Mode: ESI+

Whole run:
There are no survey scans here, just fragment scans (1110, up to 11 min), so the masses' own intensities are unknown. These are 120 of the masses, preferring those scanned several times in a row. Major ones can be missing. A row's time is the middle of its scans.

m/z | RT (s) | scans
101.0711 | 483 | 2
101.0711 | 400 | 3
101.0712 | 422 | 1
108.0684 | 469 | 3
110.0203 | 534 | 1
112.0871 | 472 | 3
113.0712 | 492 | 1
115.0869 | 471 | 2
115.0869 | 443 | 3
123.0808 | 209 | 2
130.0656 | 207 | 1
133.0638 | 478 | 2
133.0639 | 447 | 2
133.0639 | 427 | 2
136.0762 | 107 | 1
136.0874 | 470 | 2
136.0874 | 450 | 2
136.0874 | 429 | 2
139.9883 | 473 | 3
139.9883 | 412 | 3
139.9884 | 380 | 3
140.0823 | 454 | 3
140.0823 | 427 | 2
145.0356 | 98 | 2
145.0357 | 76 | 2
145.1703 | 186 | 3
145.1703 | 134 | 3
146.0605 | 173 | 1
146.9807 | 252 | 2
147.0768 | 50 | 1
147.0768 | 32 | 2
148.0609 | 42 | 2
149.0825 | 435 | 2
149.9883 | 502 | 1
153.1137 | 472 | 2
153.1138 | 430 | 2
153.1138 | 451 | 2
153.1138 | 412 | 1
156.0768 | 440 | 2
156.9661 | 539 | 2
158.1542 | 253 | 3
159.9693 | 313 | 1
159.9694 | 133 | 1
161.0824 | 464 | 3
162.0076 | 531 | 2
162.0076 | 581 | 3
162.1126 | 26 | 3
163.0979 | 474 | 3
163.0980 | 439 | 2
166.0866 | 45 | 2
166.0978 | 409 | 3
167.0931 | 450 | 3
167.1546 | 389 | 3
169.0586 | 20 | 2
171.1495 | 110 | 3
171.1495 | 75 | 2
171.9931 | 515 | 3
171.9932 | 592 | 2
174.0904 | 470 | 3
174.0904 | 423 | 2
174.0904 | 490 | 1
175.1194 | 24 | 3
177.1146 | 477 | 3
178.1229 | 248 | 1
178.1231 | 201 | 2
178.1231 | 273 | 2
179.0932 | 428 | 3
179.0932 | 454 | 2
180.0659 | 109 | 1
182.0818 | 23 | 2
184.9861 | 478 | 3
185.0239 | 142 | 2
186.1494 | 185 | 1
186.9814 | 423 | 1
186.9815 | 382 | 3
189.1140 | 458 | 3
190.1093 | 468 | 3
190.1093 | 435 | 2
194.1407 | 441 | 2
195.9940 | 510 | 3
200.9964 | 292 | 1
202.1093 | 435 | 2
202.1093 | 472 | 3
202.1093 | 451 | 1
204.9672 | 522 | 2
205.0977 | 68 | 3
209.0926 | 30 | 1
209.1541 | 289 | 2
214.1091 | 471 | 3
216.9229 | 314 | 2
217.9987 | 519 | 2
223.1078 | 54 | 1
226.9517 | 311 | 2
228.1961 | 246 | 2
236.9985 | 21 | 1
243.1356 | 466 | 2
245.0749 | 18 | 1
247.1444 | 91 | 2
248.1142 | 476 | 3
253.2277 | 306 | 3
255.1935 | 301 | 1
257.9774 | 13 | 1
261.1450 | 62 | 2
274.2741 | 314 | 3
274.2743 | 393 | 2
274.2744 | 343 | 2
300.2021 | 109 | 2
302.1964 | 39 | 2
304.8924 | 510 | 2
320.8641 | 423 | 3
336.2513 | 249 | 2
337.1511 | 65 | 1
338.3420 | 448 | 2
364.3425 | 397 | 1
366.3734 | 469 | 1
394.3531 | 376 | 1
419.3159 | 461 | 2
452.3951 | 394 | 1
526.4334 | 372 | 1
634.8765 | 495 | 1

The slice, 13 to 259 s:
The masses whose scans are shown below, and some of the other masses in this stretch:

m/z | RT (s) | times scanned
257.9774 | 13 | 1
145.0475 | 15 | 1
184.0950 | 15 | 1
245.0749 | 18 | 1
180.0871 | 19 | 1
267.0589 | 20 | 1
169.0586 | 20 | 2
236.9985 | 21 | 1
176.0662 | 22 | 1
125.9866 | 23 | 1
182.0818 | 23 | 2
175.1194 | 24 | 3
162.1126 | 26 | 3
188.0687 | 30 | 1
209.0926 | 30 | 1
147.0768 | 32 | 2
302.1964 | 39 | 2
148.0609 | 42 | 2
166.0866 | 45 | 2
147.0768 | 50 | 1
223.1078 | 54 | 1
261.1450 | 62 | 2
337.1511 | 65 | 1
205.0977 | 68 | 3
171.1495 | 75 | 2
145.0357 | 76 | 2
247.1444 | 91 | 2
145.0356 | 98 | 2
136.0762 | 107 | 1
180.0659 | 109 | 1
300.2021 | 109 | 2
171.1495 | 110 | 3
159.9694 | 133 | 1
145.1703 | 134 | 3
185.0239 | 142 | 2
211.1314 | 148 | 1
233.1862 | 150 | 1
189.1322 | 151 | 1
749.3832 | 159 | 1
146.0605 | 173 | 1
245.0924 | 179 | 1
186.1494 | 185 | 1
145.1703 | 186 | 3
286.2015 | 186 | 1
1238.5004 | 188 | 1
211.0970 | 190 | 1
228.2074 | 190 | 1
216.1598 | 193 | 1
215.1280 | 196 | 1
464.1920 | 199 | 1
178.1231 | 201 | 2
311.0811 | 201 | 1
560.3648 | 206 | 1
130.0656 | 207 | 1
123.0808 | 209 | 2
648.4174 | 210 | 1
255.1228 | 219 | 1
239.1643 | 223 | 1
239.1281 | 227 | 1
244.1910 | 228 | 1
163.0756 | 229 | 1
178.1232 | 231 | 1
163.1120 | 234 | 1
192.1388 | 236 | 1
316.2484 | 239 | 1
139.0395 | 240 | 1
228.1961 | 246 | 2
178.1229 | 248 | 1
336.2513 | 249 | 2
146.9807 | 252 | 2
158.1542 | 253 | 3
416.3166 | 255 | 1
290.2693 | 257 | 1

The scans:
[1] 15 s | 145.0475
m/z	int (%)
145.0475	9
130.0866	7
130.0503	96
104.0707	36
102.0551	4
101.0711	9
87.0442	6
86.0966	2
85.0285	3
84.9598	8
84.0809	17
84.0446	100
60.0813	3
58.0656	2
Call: Unknown.

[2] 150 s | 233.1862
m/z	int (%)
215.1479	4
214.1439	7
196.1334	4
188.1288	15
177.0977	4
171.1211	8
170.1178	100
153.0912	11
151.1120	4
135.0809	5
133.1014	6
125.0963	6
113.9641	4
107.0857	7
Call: Likely formula C11H21NO3 ([M+NH4]+, ion C11H25N2O3+). Estimated probability 0.70.
Peaks:
- 107.0857: C8H11+
- 125.0963: C8H13O+
- 133.1014: C10H13+
- 151.1120: C10H15O+
- 170.1178: C9H16NO2+
- 188.1288: C9H18NO3+ loss of C2H7N

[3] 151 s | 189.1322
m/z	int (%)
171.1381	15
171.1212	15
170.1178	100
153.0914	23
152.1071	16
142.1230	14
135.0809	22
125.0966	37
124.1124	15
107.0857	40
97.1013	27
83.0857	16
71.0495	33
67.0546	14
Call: Tentative composition C9H18NO3+. The selected precursor is its M+1 isotope peak. Estimated probability 0.81.

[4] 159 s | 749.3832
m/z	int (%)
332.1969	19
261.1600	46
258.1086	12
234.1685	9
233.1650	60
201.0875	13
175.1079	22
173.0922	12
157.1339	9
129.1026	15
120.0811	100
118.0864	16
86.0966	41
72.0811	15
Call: Likely formula C34H52N8O11 ([M+H]+, ion C34H53N8O11+). Estimated probability 0.86.
Peaks:
- 72.0811: C4H10N+
- 86.0966: C5H12N+
- 118.0864: C5H12NO2+
- 120.0811: C8H10N+
- 129.1026: C6H13N2O+
- 157.1339: C8H17N2O+
- 173.0922: C7H13N2O3+
- 175.1079: C7H15N2O3+
- 201.0875: C8H13N2O4+
- 233.1650: C14H21N2O+
- 258.1086: C10H16N3O5+
- 261.1600: C15H21N2O2+
- 332.1969: C18H26N3O3+
Ranked candidates for C34H52N8O11 [M+H]+:
- CC(C)CC(NC(=O)C(N)Cc1ccccc1)C(=O)NC(C)C(=O)NC(CCC(=O)O)C(=O)NCC(=O)NCC(=O)NCC(=O)NC(C(=O)O)C(C)C (in silico): 11%
- not listed: 89%

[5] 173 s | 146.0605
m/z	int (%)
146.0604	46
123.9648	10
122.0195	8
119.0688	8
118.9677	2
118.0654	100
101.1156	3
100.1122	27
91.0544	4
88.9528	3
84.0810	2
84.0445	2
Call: Ion formula C9H8NO+; adduct and structure open. Estimated probability 1.00. Likely class: Indoles and derivatives.
Peaks:
- 118.0654: C8H8N+ loss of CO
- 146.0604: C9H8NO+ (precursor)

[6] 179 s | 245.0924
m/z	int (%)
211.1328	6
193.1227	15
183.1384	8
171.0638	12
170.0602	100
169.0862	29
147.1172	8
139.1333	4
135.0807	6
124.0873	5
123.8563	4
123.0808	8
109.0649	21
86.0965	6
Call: Likely formula C13H12N2O3 ([M+H]+, ion C13H13N2O3+). Estimated probability 0.96. Likely class: Carboxylic acids and derivatives.
Peaks:
- 109.0649: C7H9O+
- 135.0807: C9H11O+
- 170.0602: C11H8NO+ loss of C2H5NO2
Ranked candidates for C13H12N2O3 [M+H]+:
- Indolyl-3-acryloylglycine, O=C(O)CNC(=O)C=Cc1c[nH]c2ccccc12: 18%
- 2-[3-(1H-indol-2-yl)prop-2-enoylamino]acetic acid, O=C(O)CNC(=O)C=Cc1cc2ccccc2[nH]1: 17%
- not listed: 65%

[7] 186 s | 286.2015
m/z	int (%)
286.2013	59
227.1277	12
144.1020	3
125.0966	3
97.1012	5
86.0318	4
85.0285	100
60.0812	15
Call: Ion formula C15H28NO4+; adduct and structure open. Estimated probability 1.00. Likely class: Fatty Acyls.
Peaks:
- 60.0812: C3H10N+
- 85.0285: C4H5O2+
- 97.1012: C7H13+
- 227.1277: C12H19O4+ loss of C3H9N
- 286.2013: C15H28NO4+ (precursor)

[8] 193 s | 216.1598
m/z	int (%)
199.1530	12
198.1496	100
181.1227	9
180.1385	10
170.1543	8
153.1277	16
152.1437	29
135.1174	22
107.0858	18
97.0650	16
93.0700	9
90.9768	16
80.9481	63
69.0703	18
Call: Ion formula C11H22NO3+; adduct and structure open. Estimated probability 1.00.
Peaks:
- 69.0703: C5H9+
- 93.0700: C7H9+
- 97.0650: C6H9O+
- 107.0858: C8H11+
- 135.1174: C10H15+
- 152.1437: C10H18N+ loss of CH2O2 + H2O
- 153.1277: C10H17O+ loss of CH5NO2
- 170.1543: C10H20NO+ loss of CH2O2
- 180.1385: C11H18NO+ loss of 2 H2O
- 181.1227: C11H17O2+ loss of H2O + NH3
- 198.1496: C11H20NO2+ loss of H2O

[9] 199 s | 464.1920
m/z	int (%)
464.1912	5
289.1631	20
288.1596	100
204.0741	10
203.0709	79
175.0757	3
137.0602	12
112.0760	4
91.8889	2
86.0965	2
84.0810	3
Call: Likely formula C23H29NO9 ([M+H]+, ion C23H30NO9+). Estimated probability 0.97. Likely class: Organooxygen compounds.
Peaks:
- 112.0760: C6H10NO+
- 137.0602: C8H9O2+
- 203.0709: C12H11O3+
- 288.1596: C17H22NO3+
- 464.1912: C23H30NO9+ (precursor)
Ranked candidates for C23H29NO9 [M+H]+:
- COc1cc(C=CC=CC(=O)N2CCCCC2)ccc1OC1OC(C(=O)O)C(O)C(O)C1O (in silico): 21%
- COc1ccc(C=CC=CC(=O)N2CCCCC2)cc1OC1OC(C(=O)O)C(O)C(O)C1O (in silico): 3%
- not listed: 76%

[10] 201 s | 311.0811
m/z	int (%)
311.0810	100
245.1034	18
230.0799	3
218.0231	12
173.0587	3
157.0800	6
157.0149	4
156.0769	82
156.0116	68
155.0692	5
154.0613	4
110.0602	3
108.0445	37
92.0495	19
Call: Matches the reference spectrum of Sulfadimethoxine. Formula C12H14N4O4S, ion [M+H]+, structure COc1cc(NS(=O)(=O)c2ccc(N)cc2)nc(OC)n1. Could also be Sulfadoxine (COc1ncnc(NS(=O)(=O)c2ccc(N)cc2)c1OC).
Peaks:
- 92.0495: C6H6N+
- 108.0445: C6H6NO+
- 110.0602: C6H8NO+
- 154.0613: C6H8N3O2+
- 156.0116: C6H6NO2S+
- 156.0769: C6H10N3O2+
- 218.0231: C6H8N3O4S+ loss of C6H7N
- 245.1034: C12H13N4O2+ loss of H2O2S
- 311.0810: C12H15N4O4S+ (precursor)

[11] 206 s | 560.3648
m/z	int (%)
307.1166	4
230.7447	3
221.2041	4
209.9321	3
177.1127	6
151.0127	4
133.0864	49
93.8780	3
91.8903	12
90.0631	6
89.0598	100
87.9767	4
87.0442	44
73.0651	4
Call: Likely formula C25H50O12 ([M+NH4]+, ion C25H54NO12+). Estimated probability 0.94.
Peaks:
- 87.0442: C4H7O2+
- 89.0598: C4H9O2+
- 133.0864: C6H13O3+
- 177.1127: C8H17O4+
Ranked candidates for C25H50O12 [M+NH4]+:
- COC(=O)CCOCCOCCOCCOCCOCCOCCOCCOCCOCCOC(C)C: 12%
- CC(C)(C)OC(=O)CCOCCOCCOCCOCCOCCOCCOCCOCCOCCO: 11%
- C=CCOCCOCCOCCOCCOCCOCCOCCOCCOCCOCCOCCO: 9%
- OCCOCCOCCOCCOCCOCCOCCOCCOCCOCCOC1CCCCO1: 3%
- not listed: 65%

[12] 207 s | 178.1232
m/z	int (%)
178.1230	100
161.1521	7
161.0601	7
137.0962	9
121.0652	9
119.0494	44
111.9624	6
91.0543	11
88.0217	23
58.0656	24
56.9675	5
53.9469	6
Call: Ion formula C11H16NO+; adduct and structure open. Estimated probability 1.00.
Peaks:
- 58.0656: C3H8N+
- 91.0543: C7H7+ loss of C4H9NO
- 119.0494: C8H7O+ loss of C3H9N
- 121.0652: C8H9O+ loss of C3H7N
- 137.0962: C9H13O+ loss of C2H3N
- 178.1230: C11H16NO+ (precursor)
Ranked candidates for C11H16NO [M]+:
- trimethyl(phenacyl)azanium, C[N+](C)(C)CC(=O)c1ccccc1: 21%
- (2-formylphenyl)methyl-trimethylazanium, C[N+](C)(C)Cc1ccccc1C=O: 21%
- (3-formylphenyl)methyl-trimethylazanium, C[N+](C)(C)Cc1cccc(C=O)c1: 7%
- [(E)-2-(4-hydroxyphenyl)ethenyl]-trimethylazanium, C[N+](C)(C)C=Cc1ccc(O)cc1: 5%
- (4-formylphenyl)methyl-trimethylazanium, C[N+](C)(C)Cc1ccc(C=O)cc1: 3%
- not listed: 43%

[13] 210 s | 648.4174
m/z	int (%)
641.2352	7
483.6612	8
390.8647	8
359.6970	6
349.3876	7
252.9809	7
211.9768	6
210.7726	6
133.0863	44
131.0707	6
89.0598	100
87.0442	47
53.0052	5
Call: Likely formula C29H58O14 ([M+NH4]+, ion C29H62NO14+). Estimated probability 0.91.
Peaks:
- 87.0442: C4H7O2+
- 89.0598: C4H9O2+
- 131.0707: C6H11O3+
- 133.0863: C6H13O3+
Ranked candidates for C29H58O14 [M+NH4]+:
- COC(=O)CCOCCOCCOCCOCCOCCOCCOCCOCCOCCOCCOCCOC(C)C: 24%
- C=CCOCCOCCOCCOCCOCCOCCOCCOCCOCCOCCOCCOCCOCCO: 20%
- CC(C)(C)OC(=O)CCOCCOCCOCCOCCOCCOCCOCCOCCOCCOCCOCCO: 7%
- not listed: 49%

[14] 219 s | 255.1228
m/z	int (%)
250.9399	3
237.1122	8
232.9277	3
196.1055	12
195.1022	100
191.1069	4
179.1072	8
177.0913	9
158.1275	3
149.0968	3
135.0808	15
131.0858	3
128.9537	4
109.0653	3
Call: Likely formula C13H18O5 ([M+H]+, ion C13H19O5+). Estimated probability 0.97.
Peaks:
- 135.0808: C9H11O+
- 177.0913: C11H13O2+ loss of C2H6O3
- 179.1072: C11H15O2+ loss of C2H4O3
- 191.1069: C12H15O2+ loss of CH2O2 + H2O
- 195.1022: C11H15O3+ loss of C2H4O2
- 237.1122: C13H17O4+ loss of H2O
Ranked candidates for C13H18O5 [M+H]+:
- 3,4-dimethyl-5-carboxyethyl-2-furanbutanoic acid, Cc1c(CCCC(=O)O)oc(CCC(=O)O)c1C: 49%
- 4-methyl-5-carboxyethyl-2-furanpentanoic acid, Cc1cc(CCCCC(=O)O)oc1CCC(=O)O: 11%
- not listed: 40%

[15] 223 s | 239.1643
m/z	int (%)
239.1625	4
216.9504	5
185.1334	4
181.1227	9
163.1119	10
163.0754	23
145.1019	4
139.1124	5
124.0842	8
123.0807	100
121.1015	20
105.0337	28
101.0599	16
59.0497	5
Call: Likely formula C14H22O3 ([M+H]+, ion C14H23O3+). Estimated probability 0.91.
Peaks:
- 59.0497: C3H7O+
- 101.0599: C5H9O2+
- 105.0337: C7H5O+
- 121.1015: C9H13+
- 123.0807: C8H11O+
- 139.1124: C9H15O+
- 145.1019: C11H13+
- 163.1119: C11H15O+ loss of C3H8O2
- 181.1227: C11H17O2+ loss of C3H6O
- 185.1334: C14H17+ loss of 3 H2O
- 239.1625: C14H23O3+ (precursor)
Ranked candidates for C14H22O3 [M+H]+:
- 2-[(3S,4R)-4-methyl-2-oxo-3-(3-oxobutyl)cyclohexyl]propanal, CC(=O)CCC1C(=O)C(C(C)C=O)CCC1C: 11%
- CC(=O)CC=C=C1C(C)(C)CC(O)CC1(C)O: 3%
- not listed: 86%

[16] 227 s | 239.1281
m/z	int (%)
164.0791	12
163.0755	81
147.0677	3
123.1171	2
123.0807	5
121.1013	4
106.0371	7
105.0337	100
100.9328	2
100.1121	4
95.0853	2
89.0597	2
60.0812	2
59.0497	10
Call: Likely formula C13H18O4 ([M+H]+, ion C13H19O4+). Estimated probability 0.97.
Peaks:
- 59.0497: C3H7O+
- 105.0337: C7H5O+
- 123.0807: C8H11O+
- 163.0755: C10H11O2+ loss of C3H8O2
Ranked candidates for C13H18O4 [M+H]+:
- 2-[2-(2-methoxyethoxy)ethoxy]-1-phenylethanone, COCCOCCOCC(=O)c1ccccc1: 14%
- 1-(2-hydroxypropoxy)propan-2-yl benzoate, CC(O)COCC(C)OC(=O)c1ccccc1: 9%
- not listed: 77%

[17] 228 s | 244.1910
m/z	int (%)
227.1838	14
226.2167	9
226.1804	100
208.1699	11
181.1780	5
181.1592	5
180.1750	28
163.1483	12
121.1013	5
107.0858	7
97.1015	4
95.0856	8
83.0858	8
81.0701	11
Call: Likely formula C13H25NO3 ([M+H]+, ion C13H26NO3+). Estimated probability 0.97.
Peaks:
- 81.0701: C6H9+
- 83.0858: C6H11+
- 95.0856: C7H11+
- 97.1015: C7H13+
- 107.0858: C8H11+
- 121.1013: C9H13+
- 163.1483: C12H19+
- 180.1750: C12H22N+ loss of CH2O2 + H2O
- 181.1592: C12H21O+ loss of CH5NO2
- 208.1699: C13H22NO+ loss of 2 H2O
- 226.1804: C13H24NO2+ loss of H2O
Ranked candidates for C13H25NO3 [M+H]+:
- 13-amino-13-oxotridecanoic acid, NC(=O)CCCCCCCCCCCC(=O)O (in silico): 21%
- not listed: 79%

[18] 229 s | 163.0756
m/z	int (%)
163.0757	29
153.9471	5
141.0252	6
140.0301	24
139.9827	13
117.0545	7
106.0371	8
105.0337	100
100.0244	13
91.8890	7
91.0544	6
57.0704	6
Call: Ion formula C10H11O2+; adduct and structure open. Possibly formed in the source. Estimated probability 0.94.
Peaks:
- 91.0544: C7H7+ loss of C3H4O2
- 105.0337: C7H5O+ loss of C3H6O
- 163.0757: C10H11O2+ (precursor)

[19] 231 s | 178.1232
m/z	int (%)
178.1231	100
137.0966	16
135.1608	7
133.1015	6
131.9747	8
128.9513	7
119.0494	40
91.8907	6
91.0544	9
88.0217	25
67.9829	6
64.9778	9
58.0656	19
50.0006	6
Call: Ion formula C11H16NO+; adduct and structure open. Estimated probability 1.00.
Peaks:
- 58.0656: C3H8N+
- 91.0544: C7H7+ loss of C4H9NO
- 119.0494: C8H7O+ loss of C3H9N
- 133.1015: C10H13+ loss of CH3NO
- 137.0966: C9H13O+ loss of C2H3N
- 178.1231: C11H16NO+ (precursor)

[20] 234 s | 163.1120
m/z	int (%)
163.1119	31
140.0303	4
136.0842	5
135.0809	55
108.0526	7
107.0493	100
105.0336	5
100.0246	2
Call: Ion formula C11H15O+; adduct and structure open. Estimated probability 1.00.
Peaks:
- 105.0336: C7H5O+ loss of C4H10
- 107.0493: C7H7O+ loss of C4H8
- 135.0809: C9H11O+ loss of C2H4
- 163.1119: C11H15O+ (precursor)
Ranked candidates for C11H16O2 [M+H-H2O]+:
- 1-(4-ethoxyphenyl)propan-1-ol, CCOc1ccc(C(O)CC)cc1: 18%
- not listed: 82%

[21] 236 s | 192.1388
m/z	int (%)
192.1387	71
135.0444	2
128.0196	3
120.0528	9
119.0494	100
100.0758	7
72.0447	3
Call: Ion formula C12H18NO+; adduct and structure open. Estimated probability 1.00.
Peaks:
- 100.0758: C5H10NO+ loss of C7H8
- 119.0494: C8H7O+ loss of C4H11N
- 192.1387: C12H18NO+ (precursor)

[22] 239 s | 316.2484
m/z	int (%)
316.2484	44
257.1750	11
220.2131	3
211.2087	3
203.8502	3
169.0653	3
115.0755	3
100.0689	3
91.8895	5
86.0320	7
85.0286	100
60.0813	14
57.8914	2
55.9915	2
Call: Fragments are those of a acylcarnitine. Mass fits CAR 10:0, C17H33NO4, as [M+H]+.
Peaks:
- 60.0813: C3H10N+
- 85.0286: C4H5O2+
- 257.1750: C14H25O4+ loss of C3H9N
- 316.2484: C17H34NO4+ (precursor)

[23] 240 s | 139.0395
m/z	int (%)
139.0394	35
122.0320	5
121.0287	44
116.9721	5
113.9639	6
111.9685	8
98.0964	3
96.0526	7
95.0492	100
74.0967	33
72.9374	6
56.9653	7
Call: Likely formula C7H6O3 ([M+H]+, ion C7H7O3+). Estimated probability 0.97.
Peaks:
- 95.0492: C6H7O+ loss of CO2
- 121.0287: C7H5O2+ loss of H2O
- 139.0394: C7H7O3+ (precursor)
Ranked candidates for C7H6O3 [M+H]+:
- 4-Hydroxybenzoic acid, O=C(O)c1ccc(O)cc1: 28%
- 3-hydroxybenzoic acid, O=C(O)c1cccc(O)c1: 13%
- Salicylic acid, O=C(O)c1ccccc1O: 4%
- not listed: 55%

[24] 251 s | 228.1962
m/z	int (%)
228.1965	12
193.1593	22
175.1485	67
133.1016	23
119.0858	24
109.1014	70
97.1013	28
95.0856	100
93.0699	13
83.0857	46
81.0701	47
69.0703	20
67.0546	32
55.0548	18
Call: Ion formula C13H26NO2+; adduct and structure open. Estimated probability 1.00. Likely class: Fatty Acyls.
Peaks:
- 55.0548: C4H7+
- 67.0546: C5H7+
- 69.0703: C5H9+
- 81.0701: C6H9+
- 83.0857: C6H11+
- 93.0699: C7H9+
- 95.0856: C7H11+
- 97.1013: C7H13+
- 109.1014: C8H13+
- 119.0858: C9H11+
- 133.1016: C10H13+
- 175.1485: C13H19+ loss of 2 H2O + NH3
- 193.1593: C13H21O+ loss of H2O + NH3
- 228.1965: C13H26NO2+ (precursor)

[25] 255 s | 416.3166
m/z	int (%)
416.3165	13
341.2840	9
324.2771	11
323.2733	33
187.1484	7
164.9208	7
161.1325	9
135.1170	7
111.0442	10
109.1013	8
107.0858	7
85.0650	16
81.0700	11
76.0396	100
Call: Ion formula C26H42NO3+; adduct and structure open. Estimated probability 1.00. Likely class: Steroids and steroid derivatives.
Peaks:
- 76.0396: C2H6NO2+
- 81.0700: C6H9+
- 85.0650: C5H9O+
- 107.0858: C8H11+
- 109.1013: C8H13+
- 111.0442: C6H7O2+
- 135.1170: C10H15+
- 161.1325: C12H17+
- 187.1484: C14H19+
- 323.2733: C24H35+ loss of C2H7NO3
- 341.2840: C24H37O+ loss of C2H5NO2
- 416.3165: C26H42NO3+ (precursor)

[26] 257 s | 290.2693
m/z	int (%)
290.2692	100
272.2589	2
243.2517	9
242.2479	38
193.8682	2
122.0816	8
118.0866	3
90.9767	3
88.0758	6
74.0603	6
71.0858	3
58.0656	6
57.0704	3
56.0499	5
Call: Ion formula C16H36NO3+; adduct and structure open. Estimated probability 0.99.
Peaks:
- 56.0499: C3H6N+
- 57.0704: C4H9+
- 58.0656: C3H8N+
- 71.0858: C5H11+
- 74.0603: C3H8NO+
- 88.0758: C4H10NO+
- 118.0866: C5H12NO2+
- 122.0816: C4H12NO3+
- 242.2479: C15H32NO+ loss of CH4O2
- 272.2589: C16H34NO2+ loss of H2O
- 290.2692: C16H36NO3+ (precursor)

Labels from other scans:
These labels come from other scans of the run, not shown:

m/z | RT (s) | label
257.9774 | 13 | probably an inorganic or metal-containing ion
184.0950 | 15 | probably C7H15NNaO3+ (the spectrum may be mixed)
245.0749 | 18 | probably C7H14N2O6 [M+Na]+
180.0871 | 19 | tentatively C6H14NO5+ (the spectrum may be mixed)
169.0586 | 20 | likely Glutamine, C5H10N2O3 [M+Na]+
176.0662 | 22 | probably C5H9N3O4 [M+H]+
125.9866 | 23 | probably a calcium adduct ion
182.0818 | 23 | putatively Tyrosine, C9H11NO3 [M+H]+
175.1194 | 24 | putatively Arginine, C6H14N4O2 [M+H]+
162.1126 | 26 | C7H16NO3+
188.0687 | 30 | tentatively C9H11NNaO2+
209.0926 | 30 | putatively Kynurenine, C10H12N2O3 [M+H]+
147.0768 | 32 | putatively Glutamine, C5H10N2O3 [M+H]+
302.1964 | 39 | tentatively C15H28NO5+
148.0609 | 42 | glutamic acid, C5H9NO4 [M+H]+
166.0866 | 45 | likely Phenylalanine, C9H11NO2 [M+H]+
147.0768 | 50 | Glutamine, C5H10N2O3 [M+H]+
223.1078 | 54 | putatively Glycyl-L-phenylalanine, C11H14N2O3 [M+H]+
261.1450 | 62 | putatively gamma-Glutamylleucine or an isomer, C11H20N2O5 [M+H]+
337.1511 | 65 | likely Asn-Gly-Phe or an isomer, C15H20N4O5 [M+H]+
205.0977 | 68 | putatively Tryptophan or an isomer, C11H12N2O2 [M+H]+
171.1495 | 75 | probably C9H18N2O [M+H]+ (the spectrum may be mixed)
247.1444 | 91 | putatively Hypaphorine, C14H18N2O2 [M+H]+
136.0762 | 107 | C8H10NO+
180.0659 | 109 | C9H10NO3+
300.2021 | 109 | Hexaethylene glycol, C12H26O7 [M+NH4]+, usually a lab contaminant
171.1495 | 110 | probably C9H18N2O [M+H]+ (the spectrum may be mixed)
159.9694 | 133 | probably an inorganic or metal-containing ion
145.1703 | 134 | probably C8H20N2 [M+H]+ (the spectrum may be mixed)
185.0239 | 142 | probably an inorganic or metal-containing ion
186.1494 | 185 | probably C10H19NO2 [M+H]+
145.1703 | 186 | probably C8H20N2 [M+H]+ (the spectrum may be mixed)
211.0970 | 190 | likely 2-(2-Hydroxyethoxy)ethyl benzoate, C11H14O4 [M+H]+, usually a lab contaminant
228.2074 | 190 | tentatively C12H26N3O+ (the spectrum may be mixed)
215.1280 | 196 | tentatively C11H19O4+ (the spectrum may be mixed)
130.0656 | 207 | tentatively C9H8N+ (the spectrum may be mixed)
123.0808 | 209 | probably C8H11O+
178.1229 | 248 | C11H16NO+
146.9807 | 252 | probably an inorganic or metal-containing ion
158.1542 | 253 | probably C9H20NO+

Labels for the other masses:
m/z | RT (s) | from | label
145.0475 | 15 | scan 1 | no label
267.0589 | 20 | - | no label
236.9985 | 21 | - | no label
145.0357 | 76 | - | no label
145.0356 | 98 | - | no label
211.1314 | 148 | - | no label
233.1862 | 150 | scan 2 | probably C11H21NO3 [M+NH4]+
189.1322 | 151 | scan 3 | perhaps an isotope peak of C9H18NO3+
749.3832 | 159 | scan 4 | probably C34H52N8O11 [M+H]+
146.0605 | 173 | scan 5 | C9H8NO+
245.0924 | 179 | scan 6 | probably C13H12N2O3 [M+H]+
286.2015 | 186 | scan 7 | C15H28NO4+
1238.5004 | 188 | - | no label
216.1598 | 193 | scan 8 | C11H22NO3+
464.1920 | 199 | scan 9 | probably C23H29NO9 [M+H]+
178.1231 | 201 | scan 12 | C11H16NO+
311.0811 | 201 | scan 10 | putatively Sulfadimethoxine or an isomer, C12H14N4O4S [M+H]+, often an added standard
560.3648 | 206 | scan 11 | probably C25H50O12 [M+NH4]+
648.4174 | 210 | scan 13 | probably C29H58O14 [M+NH4]+
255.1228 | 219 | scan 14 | probably C13H18O5 [M+H]+
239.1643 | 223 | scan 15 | probably C14H22O3 [M+H]+
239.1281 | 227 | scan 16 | probably C13H18O4 [M+H]+
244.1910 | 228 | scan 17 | probably C13H25NO3 [M+H]+
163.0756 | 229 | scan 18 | C10H11O2+
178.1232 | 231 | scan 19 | C11H16NO+
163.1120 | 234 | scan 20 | C11H15O+
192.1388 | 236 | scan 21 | C12H18NO+
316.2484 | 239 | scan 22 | CAR 10:0, C17H33NO4 [M+H]+
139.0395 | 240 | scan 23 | probably C7H6O3 [M+H]+
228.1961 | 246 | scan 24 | C13H26NO2+
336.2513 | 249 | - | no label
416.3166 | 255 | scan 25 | C26H42NO3+
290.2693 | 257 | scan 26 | C16H36NO3+